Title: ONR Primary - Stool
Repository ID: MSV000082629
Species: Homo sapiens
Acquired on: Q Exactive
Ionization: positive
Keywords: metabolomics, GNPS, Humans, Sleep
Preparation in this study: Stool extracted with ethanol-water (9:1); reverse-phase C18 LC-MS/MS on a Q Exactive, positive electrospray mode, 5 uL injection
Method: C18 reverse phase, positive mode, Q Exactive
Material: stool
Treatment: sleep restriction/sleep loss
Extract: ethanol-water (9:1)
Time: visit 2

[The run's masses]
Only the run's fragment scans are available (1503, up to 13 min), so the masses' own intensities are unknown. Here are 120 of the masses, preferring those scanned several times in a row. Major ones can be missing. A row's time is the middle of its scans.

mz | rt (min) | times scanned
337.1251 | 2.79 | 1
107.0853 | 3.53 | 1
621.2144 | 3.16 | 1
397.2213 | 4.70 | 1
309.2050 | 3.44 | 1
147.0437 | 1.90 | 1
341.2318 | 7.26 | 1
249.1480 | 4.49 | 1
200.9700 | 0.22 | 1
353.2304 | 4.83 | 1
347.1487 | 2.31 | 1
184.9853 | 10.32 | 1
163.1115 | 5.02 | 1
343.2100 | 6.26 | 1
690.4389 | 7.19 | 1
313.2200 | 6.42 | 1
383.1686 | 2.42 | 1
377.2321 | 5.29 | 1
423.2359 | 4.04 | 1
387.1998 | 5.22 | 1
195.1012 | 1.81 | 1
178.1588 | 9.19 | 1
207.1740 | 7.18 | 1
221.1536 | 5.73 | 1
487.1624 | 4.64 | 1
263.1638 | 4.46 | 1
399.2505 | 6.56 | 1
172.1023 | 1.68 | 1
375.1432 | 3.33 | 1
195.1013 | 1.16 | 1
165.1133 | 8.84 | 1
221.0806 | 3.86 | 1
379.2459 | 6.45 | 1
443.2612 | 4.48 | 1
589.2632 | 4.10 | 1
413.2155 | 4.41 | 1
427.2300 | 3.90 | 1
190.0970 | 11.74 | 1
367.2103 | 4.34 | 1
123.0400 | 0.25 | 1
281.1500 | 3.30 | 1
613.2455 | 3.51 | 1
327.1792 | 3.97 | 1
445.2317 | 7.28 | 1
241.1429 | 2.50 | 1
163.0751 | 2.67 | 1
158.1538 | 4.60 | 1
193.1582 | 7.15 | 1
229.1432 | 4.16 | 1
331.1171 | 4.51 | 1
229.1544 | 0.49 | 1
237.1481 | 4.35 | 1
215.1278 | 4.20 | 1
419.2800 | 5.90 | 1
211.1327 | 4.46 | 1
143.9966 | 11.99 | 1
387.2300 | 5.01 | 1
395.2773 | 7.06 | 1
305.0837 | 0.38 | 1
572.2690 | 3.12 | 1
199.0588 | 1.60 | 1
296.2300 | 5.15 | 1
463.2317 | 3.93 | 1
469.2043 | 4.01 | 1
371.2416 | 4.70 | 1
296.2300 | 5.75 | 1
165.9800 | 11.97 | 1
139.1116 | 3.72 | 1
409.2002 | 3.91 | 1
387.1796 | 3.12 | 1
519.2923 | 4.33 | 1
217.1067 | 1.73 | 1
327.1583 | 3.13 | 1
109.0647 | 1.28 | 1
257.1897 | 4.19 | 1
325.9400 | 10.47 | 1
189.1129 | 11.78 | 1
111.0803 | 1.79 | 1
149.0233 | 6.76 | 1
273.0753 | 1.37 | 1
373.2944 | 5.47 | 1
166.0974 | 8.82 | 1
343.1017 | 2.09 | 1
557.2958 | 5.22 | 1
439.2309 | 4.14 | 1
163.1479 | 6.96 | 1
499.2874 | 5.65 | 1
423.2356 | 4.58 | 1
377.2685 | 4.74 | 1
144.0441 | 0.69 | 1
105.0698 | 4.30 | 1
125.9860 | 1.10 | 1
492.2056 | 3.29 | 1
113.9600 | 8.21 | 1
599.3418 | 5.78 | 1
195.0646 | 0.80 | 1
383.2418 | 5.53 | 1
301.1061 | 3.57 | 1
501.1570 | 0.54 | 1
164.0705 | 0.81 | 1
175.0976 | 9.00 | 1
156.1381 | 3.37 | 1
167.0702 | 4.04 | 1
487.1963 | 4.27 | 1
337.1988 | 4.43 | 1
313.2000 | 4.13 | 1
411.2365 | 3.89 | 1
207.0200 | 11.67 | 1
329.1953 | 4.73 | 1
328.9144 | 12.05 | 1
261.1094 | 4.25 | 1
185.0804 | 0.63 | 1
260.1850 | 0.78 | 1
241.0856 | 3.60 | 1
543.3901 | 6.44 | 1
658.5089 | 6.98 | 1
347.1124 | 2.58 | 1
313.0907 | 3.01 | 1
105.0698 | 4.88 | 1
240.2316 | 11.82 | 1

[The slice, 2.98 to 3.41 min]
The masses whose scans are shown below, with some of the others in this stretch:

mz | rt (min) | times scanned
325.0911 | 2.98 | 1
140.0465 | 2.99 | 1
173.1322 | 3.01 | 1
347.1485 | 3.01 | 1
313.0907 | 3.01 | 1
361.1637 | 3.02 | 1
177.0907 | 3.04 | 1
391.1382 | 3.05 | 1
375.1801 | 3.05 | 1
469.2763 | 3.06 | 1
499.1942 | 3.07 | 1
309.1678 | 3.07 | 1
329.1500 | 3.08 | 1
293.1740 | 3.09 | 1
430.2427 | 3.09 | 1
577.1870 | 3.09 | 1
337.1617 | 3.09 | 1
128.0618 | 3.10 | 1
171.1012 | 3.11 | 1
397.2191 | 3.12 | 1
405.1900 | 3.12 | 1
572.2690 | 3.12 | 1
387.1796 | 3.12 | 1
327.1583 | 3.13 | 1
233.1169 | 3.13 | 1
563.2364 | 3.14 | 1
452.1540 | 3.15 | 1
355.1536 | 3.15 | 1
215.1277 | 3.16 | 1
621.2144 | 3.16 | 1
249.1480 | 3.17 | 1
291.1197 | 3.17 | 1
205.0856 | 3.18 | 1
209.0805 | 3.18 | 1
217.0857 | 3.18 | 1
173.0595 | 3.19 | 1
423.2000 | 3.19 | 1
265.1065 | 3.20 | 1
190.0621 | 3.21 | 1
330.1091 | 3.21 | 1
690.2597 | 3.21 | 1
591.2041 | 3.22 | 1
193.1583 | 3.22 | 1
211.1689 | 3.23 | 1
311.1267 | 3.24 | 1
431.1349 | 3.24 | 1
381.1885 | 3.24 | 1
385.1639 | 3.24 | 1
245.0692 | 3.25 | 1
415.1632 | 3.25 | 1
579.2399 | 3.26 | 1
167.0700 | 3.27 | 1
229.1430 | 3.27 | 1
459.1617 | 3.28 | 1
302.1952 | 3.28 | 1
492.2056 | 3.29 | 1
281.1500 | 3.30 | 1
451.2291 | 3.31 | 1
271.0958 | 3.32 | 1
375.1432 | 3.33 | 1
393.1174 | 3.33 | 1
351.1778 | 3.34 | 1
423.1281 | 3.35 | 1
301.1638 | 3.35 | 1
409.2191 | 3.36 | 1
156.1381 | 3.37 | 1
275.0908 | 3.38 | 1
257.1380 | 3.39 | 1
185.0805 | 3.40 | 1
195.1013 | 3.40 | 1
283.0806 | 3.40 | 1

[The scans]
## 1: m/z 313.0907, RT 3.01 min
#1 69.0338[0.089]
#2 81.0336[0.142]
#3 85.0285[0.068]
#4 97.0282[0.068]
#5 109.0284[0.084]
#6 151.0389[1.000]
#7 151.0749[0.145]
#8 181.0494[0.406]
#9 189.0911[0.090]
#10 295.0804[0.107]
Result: Composition C14H17O8+; not identified further.
Peak assignments:
- 69.0338 C4H5O+
- 81.0336 C5H5O+
- 85.0285 C4H5O2+
- 97.0282 C5H5O2+
- 109.0284 C6H5O2+
- 151.0389 C8H7O3+
- 151.0749 C9H11O2+
- 181.0494 C9H9O4+
- 189.0911 C12H13O2+
- 295.0804 C14H15O7+ loss of H2O

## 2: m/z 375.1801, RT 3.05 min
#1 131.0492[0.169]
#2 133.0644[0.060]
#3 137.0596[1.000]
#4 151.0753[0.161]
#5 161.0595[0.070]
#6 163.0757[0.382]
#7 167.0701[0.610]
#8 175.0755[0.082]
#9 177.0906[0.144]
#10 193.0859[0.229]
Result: Composition C21H27O6+; not identified further.
Peak assignments:
- 131.0492 C9H7O+
- 133.0644 C9H9O+
- 137.0596 C8H9O2+
- 151.0753 C9H11O2+
- 161.0595 C10H9O2+
- 163.0757 C10H11O2+
- 167.0701 C9H11O3+
- 175.0755 C11H11O2+
- 177.0906 C11H13O2+
- 193.0859 C11H13O3+
Chance of each structure:
- 0.18 COc1cc(CC(CO)C(CO)Cc2cc(OC)c(O)c(OC)c2)ccc1O as [M+H-H2O]+
- 0.04 COc1cc(CC2COCC2Cc2cc(OC)c(O)c(OC)c2)ccc1O as [M+H]+ (in silico)
- 0.78 something else

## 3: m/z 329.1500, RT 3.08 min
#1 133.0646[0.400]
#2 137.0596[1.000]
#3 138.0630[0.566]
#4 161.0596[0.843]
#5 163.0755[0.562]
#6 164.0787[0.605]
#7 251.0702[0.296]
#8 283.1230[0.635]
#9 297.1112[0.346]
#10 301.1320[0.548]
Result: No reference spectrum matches. No confident formula.

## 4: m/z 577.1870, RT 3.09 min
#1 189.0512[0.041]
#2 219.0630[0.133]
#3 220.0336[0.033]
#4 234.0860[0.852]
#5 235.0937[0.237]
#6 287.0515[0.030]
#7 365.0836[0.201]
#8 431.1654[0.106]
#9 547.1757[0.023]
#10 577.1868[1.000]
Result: C26H34NaO13+; most likely C26H34O13 as [M+Na]+. No structure assigned. Class: Tannins.
Peak assignments:
- 189.0512 C9H10NaO3+
- 219.0630 C10H12NaO4+
- 234.0860 C11H15NaO4+•
- 235.0937 C11H16NaO4+
- 365.0836 C15H18NaO9+
- 577.1868 C26H34NaO13+ (precursor)
Chance of each structure for C26H34O13 [M+Na]+:
- 0.20 COc1cc(C(=O)OCC2OC(Oc3c(OC)cc(CCCO)cc3OC)C(O)C(O)C2O)cc(OC)c1O (in silico)
- 0.80 something else

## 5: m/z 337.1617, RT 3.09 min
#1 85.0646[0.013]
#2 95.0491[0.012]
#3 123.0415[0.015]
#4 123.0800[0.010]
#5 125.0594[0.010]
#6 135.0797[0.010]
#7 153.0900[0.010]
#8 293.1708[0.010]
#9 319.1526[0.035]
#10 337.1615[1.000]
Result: Tentative composition C16H26NaO6+.
Peak assignments:
- 85.0646 C5H9O+
- 95.0491 C6H7O+
- 123.0415 C5H8NaO2+
- 123.0800 C8H11O+
- 125.0594 C7H9O2+
- 135.0797 C9H11O+
- 319.1526 C16H24NaO5+ loss of H2O
- 337.1615 C16H26NaO6+ (precursor)

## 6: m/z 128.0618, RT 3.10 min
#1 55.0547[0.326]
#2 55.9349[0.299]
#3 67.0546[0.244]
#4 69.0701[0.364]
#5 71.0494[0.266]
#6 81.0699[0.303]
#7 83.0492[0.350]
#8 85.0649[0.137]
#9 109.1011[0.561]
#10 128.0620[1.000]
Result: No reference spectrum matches. No confident formula. Small ions: 67.0546 C5H7+.

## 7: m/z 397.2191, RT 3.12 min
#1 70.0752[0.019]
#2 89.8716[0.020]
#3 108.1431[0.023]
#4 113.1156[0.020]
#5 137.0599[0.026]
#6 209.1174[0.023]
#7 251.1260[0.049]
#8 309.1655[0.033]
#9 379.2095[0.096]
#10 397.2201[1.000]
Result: Tentative composition C19H34NaO7+.
Peak assignments:
- 137.0599 C8H9O2+
- 209.1174 C12H17O3+
- 251.1260 C12H20NaO4+
- 379.2095 C19H32NaO6+ loss of H2O
- 397.2201 C19H34NaO7+ (precursor)

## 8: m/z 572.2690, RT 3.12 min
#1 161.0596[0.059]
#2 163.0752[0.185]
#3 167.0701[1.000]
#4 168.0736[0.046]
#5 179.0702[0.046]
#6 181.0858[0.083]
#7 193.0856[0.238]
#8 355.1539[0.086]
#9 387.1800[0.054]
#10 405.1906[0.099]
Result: [M+NH4]+ of C27H38O12; a weak lead is Ssioriside, COc1cc(CC(CO)C(COC2OCC(O)C(O)C2O)Cc2cc(OC)c(O)c(OC)c2)cc(OC)c1O or something close to it.
Peak assignments:
- 161.0596 C10H9O2+
- 163.0752 C10H11O2+
- 167.0701 C9H11O3+
- 179.0702 C10H11O3+
- 181.0858 C10H13O3+
- 193.0856 C11H13O3+
- 405.1906 C22H29O7+

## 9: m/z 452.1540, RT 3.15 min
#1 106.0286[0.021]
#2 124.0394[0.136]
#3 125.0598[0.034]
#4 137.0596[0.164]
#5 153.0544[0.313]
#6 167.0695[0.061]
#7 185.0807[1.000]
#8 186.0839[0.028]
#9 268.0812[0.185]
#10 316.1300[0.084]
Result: C21H26NO10+; most likely C21H25NO10 as [M+H]+. No structure assigned.
Peak assignments:
- 124.0394 C6H6NO2+
- 137.0596 C8H9O2+
- 153.0544 C8H9O3+
- 167.0695 C9H11O3+
- 185.0807 C9H13O4+
- 268.0812 C12H14NO6+
Chance of each structure for C21H25NO10 [M+H]+:
- 0.22 COc1cc(OC2OC(COC(=O)c3cccnc3)C(O)C(O)C2O)cc(OC)c1OC (in silico)
- 0.78 something else

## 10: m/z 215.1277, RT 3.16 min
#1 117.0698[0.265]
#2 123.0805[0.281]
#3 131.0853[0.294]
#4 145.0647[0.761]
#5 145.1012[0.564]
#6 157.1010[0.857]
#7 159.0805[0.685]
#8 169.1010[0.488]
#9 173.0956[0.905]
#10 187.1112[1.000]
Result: Composition C11H19O4+; not identified further. A better scan would help confirm this.

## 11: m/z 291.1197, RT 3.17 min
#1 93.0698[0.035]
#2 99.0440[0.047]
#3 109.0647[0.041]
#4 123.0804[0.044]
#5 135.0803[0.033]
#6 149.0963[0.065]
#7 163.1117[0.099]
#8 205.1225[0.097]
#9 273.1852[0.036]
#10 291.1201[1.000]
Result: C14H20NaO5+; most likely C14H20O5 as [M+Na]+. No structure assigned.
Peak assignments:
- 93.0698 C7H9+
- 99.0440 C5H7O2+
- 109.0647 C7H9O+
- 123.0804 C8H11O+
- 135.0803 C9H11O+
- 149.0963 C10H13O+
- 163.1117 C11H15O+
- 205.1225 C13H17O2+ loss of CH3NaO3
- 291.1201 C14H20NaO5+ (precursor)

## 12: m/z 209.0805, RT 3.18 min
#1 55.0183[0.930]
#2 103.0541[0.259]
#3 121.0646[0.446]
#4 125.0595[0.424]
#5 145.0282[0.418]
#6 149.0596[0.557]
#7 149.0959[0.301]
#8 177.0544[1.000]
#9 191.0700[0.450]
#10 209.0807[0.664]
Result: Level 3: C11H12O4 | [M+H]+ | Sinapaldehyde or isomer | COc1cc(C=CC=O)cc(OC)c1O.
Peak assignments:
- 55.0183 C3H3O+
- 103.0541 C8H7+
- 121.0646 C8H9O+ loss of C3H4O3
- 145.0282 C9H5O2+
- 149.0596 C9H9O2+ loss of C2H4O2
- 177.0544 C10H9O3+ loss of CH4O
- 191.0700 C11H11O3+ loss of H2O
- 209.0807 C11H13O4+ (precursor)

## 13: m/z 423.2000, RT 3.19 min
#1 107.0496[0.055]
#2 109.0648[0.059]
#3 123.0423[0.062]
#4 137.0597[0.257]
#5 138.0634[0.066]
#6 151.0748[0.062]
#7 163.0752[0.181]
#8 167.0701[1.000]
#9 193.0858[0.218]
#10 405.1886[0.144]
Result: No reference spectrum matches. No confident formula. Small ions: 137.0597 C8H9O2+, 109.0648 C7H9O+, 107.0496 C7H7O+.

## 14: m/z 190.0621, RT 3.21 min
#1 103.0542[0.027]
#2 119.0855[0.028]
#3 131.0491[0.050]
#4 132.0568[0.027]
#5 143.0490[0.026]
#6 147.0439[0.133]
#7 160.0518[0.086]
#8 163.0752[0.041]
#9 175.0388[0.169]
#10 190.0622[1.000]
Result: Likely calcium adduct ion: CaC5H14N2O3+.

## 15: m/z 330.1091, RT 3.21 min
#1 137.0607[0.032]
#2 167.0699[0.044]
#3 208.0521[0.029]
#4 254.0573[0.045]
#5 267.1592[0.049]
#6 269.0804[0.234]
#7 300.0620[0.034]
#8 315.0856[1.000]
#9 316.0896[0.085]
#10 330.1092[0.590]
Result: Likely metal adduct ion.

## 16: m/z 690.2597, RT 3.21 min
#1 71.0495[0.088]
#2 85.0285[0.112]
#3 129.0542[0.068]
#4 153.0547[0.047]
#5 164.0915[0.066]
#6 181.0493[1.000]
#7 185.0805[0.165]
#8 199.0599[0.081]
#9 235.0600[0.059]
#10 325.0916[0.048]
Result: C30H44NO17+; most likely C30H40O17 as [M+NH4]+. No structure assigned. Class: Tannins.
Peak assignments:
- 71.0495 C4H7O+
- 85.0285 C4H5O2+
- 129.0542 C6H9O3+
- 153.0547 C8H9O3+
- 164.0915 C6H14NO4+
- 181.0493 C9H9O4+
- 185.0805 C9H13O4+
- 199.0599 C9H11O5+
- 235.0600 C12H11O5+
- 325.0916 C15H17O8+
Chance of each structure for C30H40O17 [M+NH4]+:
- 0.07 COc1cc(OC)c(OC2OC(COC(=O)c3cc(OC)c(OC4OC(C)C(O)C(O)C4O)c(OC)c3)C(O)C(O)C2O)c(OC)c1 (in silico)
- 0.06 COc1cc(OC2OC(COC(=O)c3cc(OC)c(OC4OC(C)C(O)C(O)C4O)c(OC)c3)C(O)C(O)C2O)cc(OC)c1OC (in silico)
- 0.87 something else

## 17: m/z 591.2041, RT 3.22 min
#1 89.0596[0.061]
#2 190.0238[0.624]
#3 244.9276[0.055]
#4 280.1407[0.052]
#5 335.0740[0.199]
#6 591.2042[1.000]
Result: Tentative composition C27H36NaO13+.
Peak assignments:
- 89.0596 C4H9O2+
- 190.0238 C8H7NaO4+•
- 335.0740 C14H16NaO8+
- 591.2042 C27H36NaO13+ (precursor)

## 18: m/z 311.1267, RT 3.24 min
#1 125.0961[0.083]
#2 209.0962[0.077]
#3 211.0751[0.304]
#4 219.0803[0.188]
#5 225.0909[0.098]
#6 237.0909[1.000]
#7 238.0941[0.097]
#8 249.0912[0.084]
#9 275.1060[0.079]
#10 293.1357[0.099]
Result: C19H19O4+; most likely C19H18O4 as [M+H]+. No structure assigned.
Peak assignments:
- 125.0961 C8H13O+
- 209.0962 C15H13O+
- 211.0751 C14H11O2+
- 219.0803 C16H11O+ loss of C3H8O3
- 225.0909 C15H13O2+ loss of C4H6O2
- 237.0909 C16H13O2+ loss of C3H6O2
- 249.0912 C17H13O2+ loss of C2H6O2
- 275.1060 C19H15O2+ loss of 2 H2O
Chance of each structure for C19H18O4 [M+H]+:
- 0.09 O=C1CCc2ccc(O)c(c2)-c2cc(ccc2O)CCC2OC12
- 0.07 O=C1C=CC(O)Cc2ccc(O)c(c2)-c2cc(ccc2O)CC1
- 0.05 O=C1C=CCCc2ccc(O)c(c2)-c2cc(ccc2O)CC1O
- 0.05 O=C1Cc2ccc(O)c(c2)-c2cc(ccc2O)CCCC2OC12
- 0.74 something else

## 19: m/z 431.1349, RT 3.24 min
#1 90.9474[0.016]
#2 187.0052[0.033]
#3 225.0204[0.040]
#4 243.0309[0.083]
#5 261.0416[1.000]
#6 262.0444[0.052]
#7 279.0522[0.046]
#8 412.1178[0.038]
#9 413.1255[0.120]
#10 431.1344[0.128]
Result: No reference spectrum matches. Formula candidates: C17H30NaO7P2+ 0.38. Neutral losses: H2O to 413.1255.

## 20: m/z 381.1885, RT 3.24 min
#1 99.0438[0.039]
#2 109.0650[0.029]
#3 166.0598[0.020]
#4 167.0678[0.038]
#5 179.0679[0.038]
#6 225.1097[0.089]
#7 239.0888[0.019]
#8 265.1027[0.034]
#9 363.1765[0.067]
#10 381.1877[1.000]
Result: Tentative composition C18H30NaO7+. A better scan would help confirm this.
Peak assignments:
- 99.0438 C5H7O2+
- 109.0650 C7H9O+
- 167.0678 C7H12NaO3+
- 179.0679 C8H12NaO3+
- 225.1097 C10H18NaO4+
- 239.0888 C10H16NaO5+
- 363.1765 C18H28NaO6+ loss of H2O
- 381.1877 C18H30NaO7+ (precursor)

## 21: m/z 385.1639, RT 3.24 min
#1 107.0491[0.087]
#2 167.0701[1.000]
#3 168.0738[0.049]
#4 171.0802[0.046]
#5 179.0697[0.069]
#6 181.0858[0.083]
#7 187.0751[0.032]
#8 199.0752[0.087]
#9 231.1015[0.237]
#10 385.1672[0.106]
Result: Composition C22H25O6+; not identified further.
Peak assignments:
- 107.0491 C7H7O+
- 167.0701 C9H11O3+
- 171.0802 C12H11O+
- 179.0697 C10H11O3+
- 181.0858 C10H13O3+
- 199.0752 C13H11O2+
- 231.1015 C14H15O3+
- 385.1672 C22H25O6+ (precursor)

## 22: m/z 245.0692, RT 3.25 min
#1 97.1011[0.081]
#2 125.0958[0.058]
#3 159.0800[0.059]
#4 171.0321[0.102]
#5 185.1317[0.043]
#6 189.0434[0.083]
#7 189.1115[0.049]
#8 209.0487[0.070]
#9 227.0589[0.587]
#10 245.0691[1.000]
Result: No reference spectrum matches. No confident formula. Neutral losses: H2O to 227.0589, 2 H2O to 209.0487. Small ions: 125.0958 C8H13O+, 97.1011 C7H13+.

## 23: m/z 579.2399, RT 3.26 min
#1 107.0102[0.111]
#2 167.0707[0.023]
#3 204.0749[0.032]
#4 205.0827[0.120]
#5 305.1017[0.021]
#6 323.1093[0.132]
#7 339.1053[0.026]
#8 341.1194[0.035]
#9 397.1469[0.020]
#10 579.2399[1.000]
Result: C27H40NaO12+; most likely C27H40O12 as [M+Na]+. No structure assigned.
Peak assignments:
- 107.0102 C4H4NaO2+
- 167.0707 C9H11O3+
- 204.0749 C10H13NaO3+•
- 205.0827 C10H14NaO3+
- 305.1017 C16H17O6+
- 323.1093 C14H20NaO7+
- 339.1053 C14H20NaO8+
- 341.1194 C14H22NaO8+
- 397.1469 C17H26NaO9+
- 579.2399 C27H40NaO12+ (precursor)

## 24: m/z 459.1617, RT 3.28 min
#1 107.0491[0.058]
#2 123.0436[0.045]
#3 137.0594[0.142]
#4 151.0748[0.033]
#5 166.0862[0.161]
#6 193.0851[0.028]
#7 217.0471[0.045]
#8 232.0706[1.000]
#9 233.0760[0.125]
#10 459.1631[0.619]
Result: Tentatively COc1cc(C(O)C(CO)Oc2c(OC)cc(C=CCO)cc2OC)cc(OC)c1O (C22H28O9, [M+Na]+).
Peak assignments:
- 107.0491 C7H7O+
- 123.0436 C7H7O2+
- 137.0594 C8H9O2+
- 217.0471 C10H10NaO4+
- 232.0706 C11H13NaO4+•
- 459.1631 C22H28NaO9+ (precursor)
Chance of each structure for C22H28O9 [M+Na]+:
- 0.51 COc1cc(C(O)C(CO)Oc2c(OC)cc(C=CCO)cc2OC)cc(OC)c1O
- 0.49 something else

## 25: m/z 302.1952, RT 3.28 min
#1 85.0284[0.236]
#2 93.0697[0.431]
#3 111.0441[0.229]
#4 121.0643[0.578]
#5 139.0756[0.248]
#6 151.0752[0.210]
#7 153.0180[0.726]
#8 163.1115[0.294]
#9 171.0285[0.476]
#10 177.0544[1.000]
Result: Tentative composition C15H28NO5+. A better scan would help confirm this.
Peak assignments:
- 85.0284 C4H5O2+
- 93.0697 C7H9+
- 111.0441 C6H7O2+
- 121.0643 C8H9O+
- 139.0756 C8H11O2+
- 151.0752 C9H11O2+
- 153.0180 C7H5O4+
- 163.1115 C11H15O+

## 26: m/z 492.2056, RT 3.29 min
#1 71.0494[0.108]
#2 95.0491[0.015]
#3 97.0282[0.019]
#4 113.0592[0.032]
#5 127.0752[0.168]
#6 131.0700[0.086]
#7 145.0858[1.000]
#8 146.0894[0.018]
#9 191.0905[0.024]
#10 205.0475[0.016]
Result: C21H34NO12+; most likely C21H30O12 as [M+NH4]+. No structure assigned.
Peak assignments:
- 71.0494 C4H7O+
- 127.0752 C7H11O2+
- 131.0700 C6H11O3+
- 145.0858 C7H13O3+

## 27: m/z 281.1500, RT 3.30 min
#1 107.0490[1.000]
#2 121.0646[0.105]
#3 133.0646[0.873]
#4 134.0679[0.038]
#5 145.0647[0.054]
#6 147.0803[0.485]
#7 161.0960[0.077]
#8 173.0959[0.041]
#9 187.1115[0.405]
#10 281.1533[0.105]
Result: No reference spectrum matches. Formula candidates: C14H21N2O4+ 0.32. Small ions: 121.0646 C8H9O+, 107.0490 C7H7O+.

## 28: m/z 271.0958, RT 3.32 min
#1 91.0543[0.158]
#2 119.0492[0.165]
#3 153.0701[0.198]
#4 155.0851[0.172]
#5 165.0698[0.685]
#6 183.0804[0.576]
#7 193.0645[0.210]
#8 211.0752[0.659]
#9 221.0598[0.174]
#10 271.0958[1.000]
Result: [M+H]+ of C16H14O4; a weak lead is COc1cc(C=Cc2ccc(O)c(C=O)c2)ccc1O or something close to it. Class: Stilbenes.
Peak assignments:
- 91.0543 C7H7+
- 119.0492 C8H7O+
- 153.0701 C12H9+
- 155.0851 C12H11+
- 165.0698 C13H9+
- 183.0804 C13H11O+ loss of C3H4O3
- 193.0645 C14H9O+ loss of C2H6O3
- 211.0752 C14H11O2+ loss of C2H4O2
- 221.0598 C15H9O2+
- 271.0958 C16H15O4+ (precursor)
Chance of each structure for C16H14O4 [M+H]+:
- 0.12 COc1cc(C=Cc2ccc(O)c(C=O)c2)ccc1O
- 0.05 COc1cc(C=Cc2ccc(O)cc2)cc(C=O)c1O (in silico)
- 0.83 something else

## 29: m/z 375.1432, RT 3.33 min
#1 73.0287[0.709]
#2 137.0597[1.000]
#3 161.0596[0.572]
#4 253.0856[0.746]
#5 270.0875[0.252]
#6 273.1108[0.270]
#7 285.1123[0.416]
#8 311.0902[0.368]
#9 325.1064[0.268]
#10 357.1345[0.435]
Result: Composition C20H23O7+; not identified further.
Peak assignments:
- 73.0287 C3H5O2+
- 137.0597 C8H9O2+
- 161.0596 C10H9O2+
- 253.0856 C16H13O3+
- 285.1123 C17H17O4+ loss of C3H6O3
- 311.0902 C18H15O5+
- 325.1064 C19H17O5+

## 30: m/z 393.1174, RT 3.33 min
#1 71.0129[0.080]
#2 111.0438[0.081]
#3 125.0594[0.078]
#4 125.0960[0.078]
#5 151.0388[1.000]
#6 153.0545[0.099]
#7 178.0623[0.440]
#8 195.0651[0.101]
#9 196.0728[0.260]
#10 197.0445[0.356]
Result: C19H21O9+; most likely C19H20O9 as [M+H]+. No structure assigned.
Peak assignments:
- 71.0129 C3H3O2+
- 111.0438 C6H7O2+
- 125.0594 C7H9O2+
- 125.0960 C8H13O+
- 151.0388 C8H7O3+
- 153.0545 C8H9O3+
- 178.0623 C10H10O3+•
- 195.0651 C10H11O4+
- 196.0728 C10H12O4+•
- 197.0445 C9H9O5+
Chance of each structure for C19H20O9 [M+H]+:
- 0.18 COc1cc(C(=O)C(CO)Oc2c(OC)cc(C(=O)O)cc2OC)ccc1O (in silico)
- 0.82 something else

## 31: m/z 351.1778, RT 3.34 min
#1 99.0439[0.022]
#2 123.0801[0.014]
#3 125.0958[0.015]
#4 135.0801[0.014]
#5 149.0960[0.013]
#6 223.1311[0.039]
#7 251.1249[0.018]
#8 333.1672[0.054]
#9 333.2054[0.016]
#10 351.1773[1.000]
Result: C17H28NaO6+; most likely C17H28O6 as [M+Na]+. No structure assigned.
Peak assignments:
- 99.0439 C5H7O2+
- 123.0801 C8H11O+
- 125.0958 C8H13O+
- 135.0801 C9H11O+
- 149.0960 C10H13O+
- 223.1311 C11H20NaO3+
- 251.1249 C12H20NaO4+
- 333.1672 C17H26NaO5+ loss of H2O
- 351.1773 C17H28NaO6+ (precursor)

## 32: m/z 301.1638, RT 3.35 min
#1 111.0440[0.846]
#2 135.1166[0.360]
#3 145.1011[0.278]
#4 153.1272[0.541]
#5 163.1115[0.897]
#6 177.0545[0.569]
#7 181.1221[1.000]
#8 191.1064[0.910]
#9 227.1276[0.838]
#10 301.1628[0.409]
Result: Tentative composition C15H25O6+.
Peak assignments:
- 111.0440 C6H7O2+
- 135.1166 C10H15+
- 145.1011 C11H13+
- 153.1272 C10H17O+
- 163.1115 C11H15O+
- 181.1221 C11H17O2+
- 191.1064 C12H15O2+
- 227.1276 C12H19O4+ loss of C3H6O2
- 301.1628 C15H25O6+ (precursor)

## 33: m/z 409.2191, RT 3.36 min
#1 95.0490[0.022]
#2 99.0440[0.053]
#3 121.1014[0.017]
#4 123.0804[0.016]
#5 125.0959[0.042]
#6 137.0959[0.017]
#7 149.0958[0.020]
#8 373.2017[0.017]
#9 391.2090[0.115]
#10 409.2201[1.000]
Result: Tentative composition C20H34NaO7+.
Peak assignments:
- 95.0490 C6H7O+
- 99.0440 C5H7O2+
- 121.1014 C9H13+
- 123.0804 C8H11O+
- 125.0959 C8H13O+
- 137.0959 C9H13O+
- 149.0958 C10H13O+
- 391.2090 C20H32NaO6+ loss of H2O
- 409.2201 C20H34NaO7+ (precursor)
Chance of each structure for C20H34O7 [M+Na]+:
- 0.11 Rhodojaponin VI, CC1(O)CC23CC(O)C4(O)C(C(O)C(O)C4(C)C)C(C)(O)C2CCC1C3O
- 0.04 Kalmitoxin I, CC1(O)CC23C(O)C1CCC2C(C)(O)C1CC(O)C(C)(C)C1(O)C(O)C3O
- 0.85 something else

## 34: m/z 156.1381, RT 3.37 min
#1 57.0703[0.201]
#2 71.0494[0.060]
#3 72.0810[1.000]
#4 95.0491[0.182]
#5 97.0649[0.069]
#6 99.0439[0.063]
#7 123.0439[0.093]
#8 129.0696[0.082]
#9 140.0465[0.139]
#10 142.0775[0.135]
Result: Composition C9H18NO+; not identified further.
Peak assignments:
- 57.0703 C4H9+ loss of C5H9NO
- 71.0494 C4H7O+ loss of C5H11N
- 72.0810 C4H10N+ loss of C5H8O
- 97.0649 C6H9O+ loss of C3H9N

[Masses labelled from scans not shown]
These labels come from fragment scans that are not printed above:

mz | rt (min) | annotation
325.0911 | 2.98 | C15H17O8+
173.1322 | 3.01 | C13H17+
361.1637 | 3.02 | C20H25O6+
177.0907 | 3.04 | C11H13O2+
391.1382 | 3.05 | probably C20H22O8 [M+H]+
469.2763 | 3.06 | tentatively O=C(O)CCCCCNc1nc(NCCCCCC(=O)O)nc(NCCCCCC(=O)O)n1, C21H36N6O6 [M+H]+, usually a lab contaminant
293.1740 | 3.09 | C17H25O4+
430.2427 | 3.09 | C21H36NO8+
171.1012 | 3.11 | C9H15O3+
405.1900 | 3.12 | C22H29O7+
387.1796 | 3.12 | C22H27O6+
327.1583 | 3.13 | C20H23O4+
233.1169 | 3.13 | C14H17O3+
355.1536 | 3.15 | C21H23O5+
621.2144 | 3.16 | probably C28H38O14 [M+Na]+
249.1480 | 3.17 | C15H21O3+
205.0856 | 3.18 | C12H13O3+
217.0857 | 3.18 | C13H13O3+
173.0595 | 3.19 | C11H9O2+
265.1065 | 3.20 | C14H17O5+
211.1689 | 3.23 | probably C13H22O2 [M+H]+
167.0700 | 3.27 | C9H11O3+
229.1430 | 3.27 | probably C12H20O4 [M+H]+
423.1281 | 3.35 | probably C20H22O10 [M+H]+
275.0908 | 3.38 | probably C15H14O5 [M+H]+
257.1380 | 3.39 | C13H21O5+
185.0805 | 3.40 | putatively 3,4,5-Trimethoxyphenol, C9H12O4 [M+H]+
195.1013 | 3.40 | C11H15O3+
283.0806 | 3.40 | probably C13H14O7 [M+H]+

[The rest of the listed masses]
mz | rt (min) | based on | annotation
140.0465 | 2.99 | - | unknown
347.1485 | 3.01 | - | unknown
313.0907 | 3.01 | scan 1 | C14H17O8+
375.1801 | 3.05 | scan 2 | C21H27O6+
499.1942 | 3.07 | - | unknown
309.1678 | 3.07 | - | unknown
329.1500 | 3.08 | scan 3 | unknown
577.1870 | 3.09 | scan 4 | probably C26H34O13 [M+Na]+
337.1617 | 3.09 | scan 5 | tentatively C16H26NaO6+
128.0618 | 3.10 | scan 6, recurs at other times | unknown (perhaps background, or a peak's tail)
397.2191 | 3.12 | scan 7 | tentatively C19H34NaO7+
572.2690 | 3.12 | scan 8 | tentatively Ssioriside or an isomer, C27H38O12 [M+NH4]+
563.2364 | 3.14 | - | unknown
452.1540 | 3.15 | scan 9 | probably C21H25NO10 [M+H]+
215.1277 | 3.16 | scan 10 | probably C11H19O4+
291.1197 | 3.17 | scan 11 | probably C14H20O5 [M+Na]+
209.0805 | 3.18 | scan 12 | tentatively Sinapaldehyde or an isomer, C11H12O4 [M+H]+
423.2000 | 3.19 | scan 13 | unknown
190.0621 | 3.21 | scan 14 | probably a calcium adduct ion
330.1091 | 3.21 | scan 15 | probably a metal adduct ion
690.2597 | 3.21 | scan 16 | probably C30H40O17 [M+NH4]+
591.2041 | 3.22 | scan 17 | tentatively C27H36NaO13+
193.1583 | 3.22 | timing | probably [M+H-H2O]+ of the molecule that gives 211.1689 (C13H22O2)
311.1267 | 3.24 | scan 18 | probably C19H18O4 [M+H]+
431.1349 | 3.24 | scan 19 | unknown
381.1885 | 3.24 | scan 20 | tentatively C18H30NaO7+
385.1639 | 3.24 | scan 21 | C22H25O6+
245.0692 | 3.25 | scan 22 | unknown
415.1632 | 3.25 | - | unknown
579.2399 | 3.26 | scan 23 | probably C27H40O12 [M+Na]+
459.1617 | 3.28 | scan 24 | tentatively COc1cc(C(O)C(CO)Oc2c(OC)cc(C=CCO)cc2OC)cc(OC)c1O, C22H28O9 [M+Na]+
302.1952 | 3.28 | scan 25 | tentatively C15H28NO5+
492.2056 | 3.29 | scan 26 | probably C21H30O12 [M+NH4]+
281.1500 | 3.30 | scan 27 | unknown
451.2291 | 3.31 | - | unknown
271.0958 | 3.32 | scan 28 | tentatively COc1cc(C=Cc2ccc(O)c(C=O)c2)ccc1O or an isomer, C16H14O4 [M+H]+
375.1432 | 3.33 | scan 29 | C20H23O7+
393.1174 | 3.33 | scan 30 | probably C19H20O9 [M+H]+
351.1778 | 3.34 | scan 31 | probably C17H28O6 [M+Na]+
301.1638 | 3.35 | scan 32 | tentatively C15H25O6+
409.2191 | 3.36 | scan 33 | tentatively C20H34NaO7+
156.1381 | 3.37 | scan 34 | C9H18NO+

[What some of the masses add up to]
- At 3.23 min, 2 masses probably come from one molecule, C13H22O2: 211.1689 [M+H]+ and 193.1583 [M+H-H2O]+.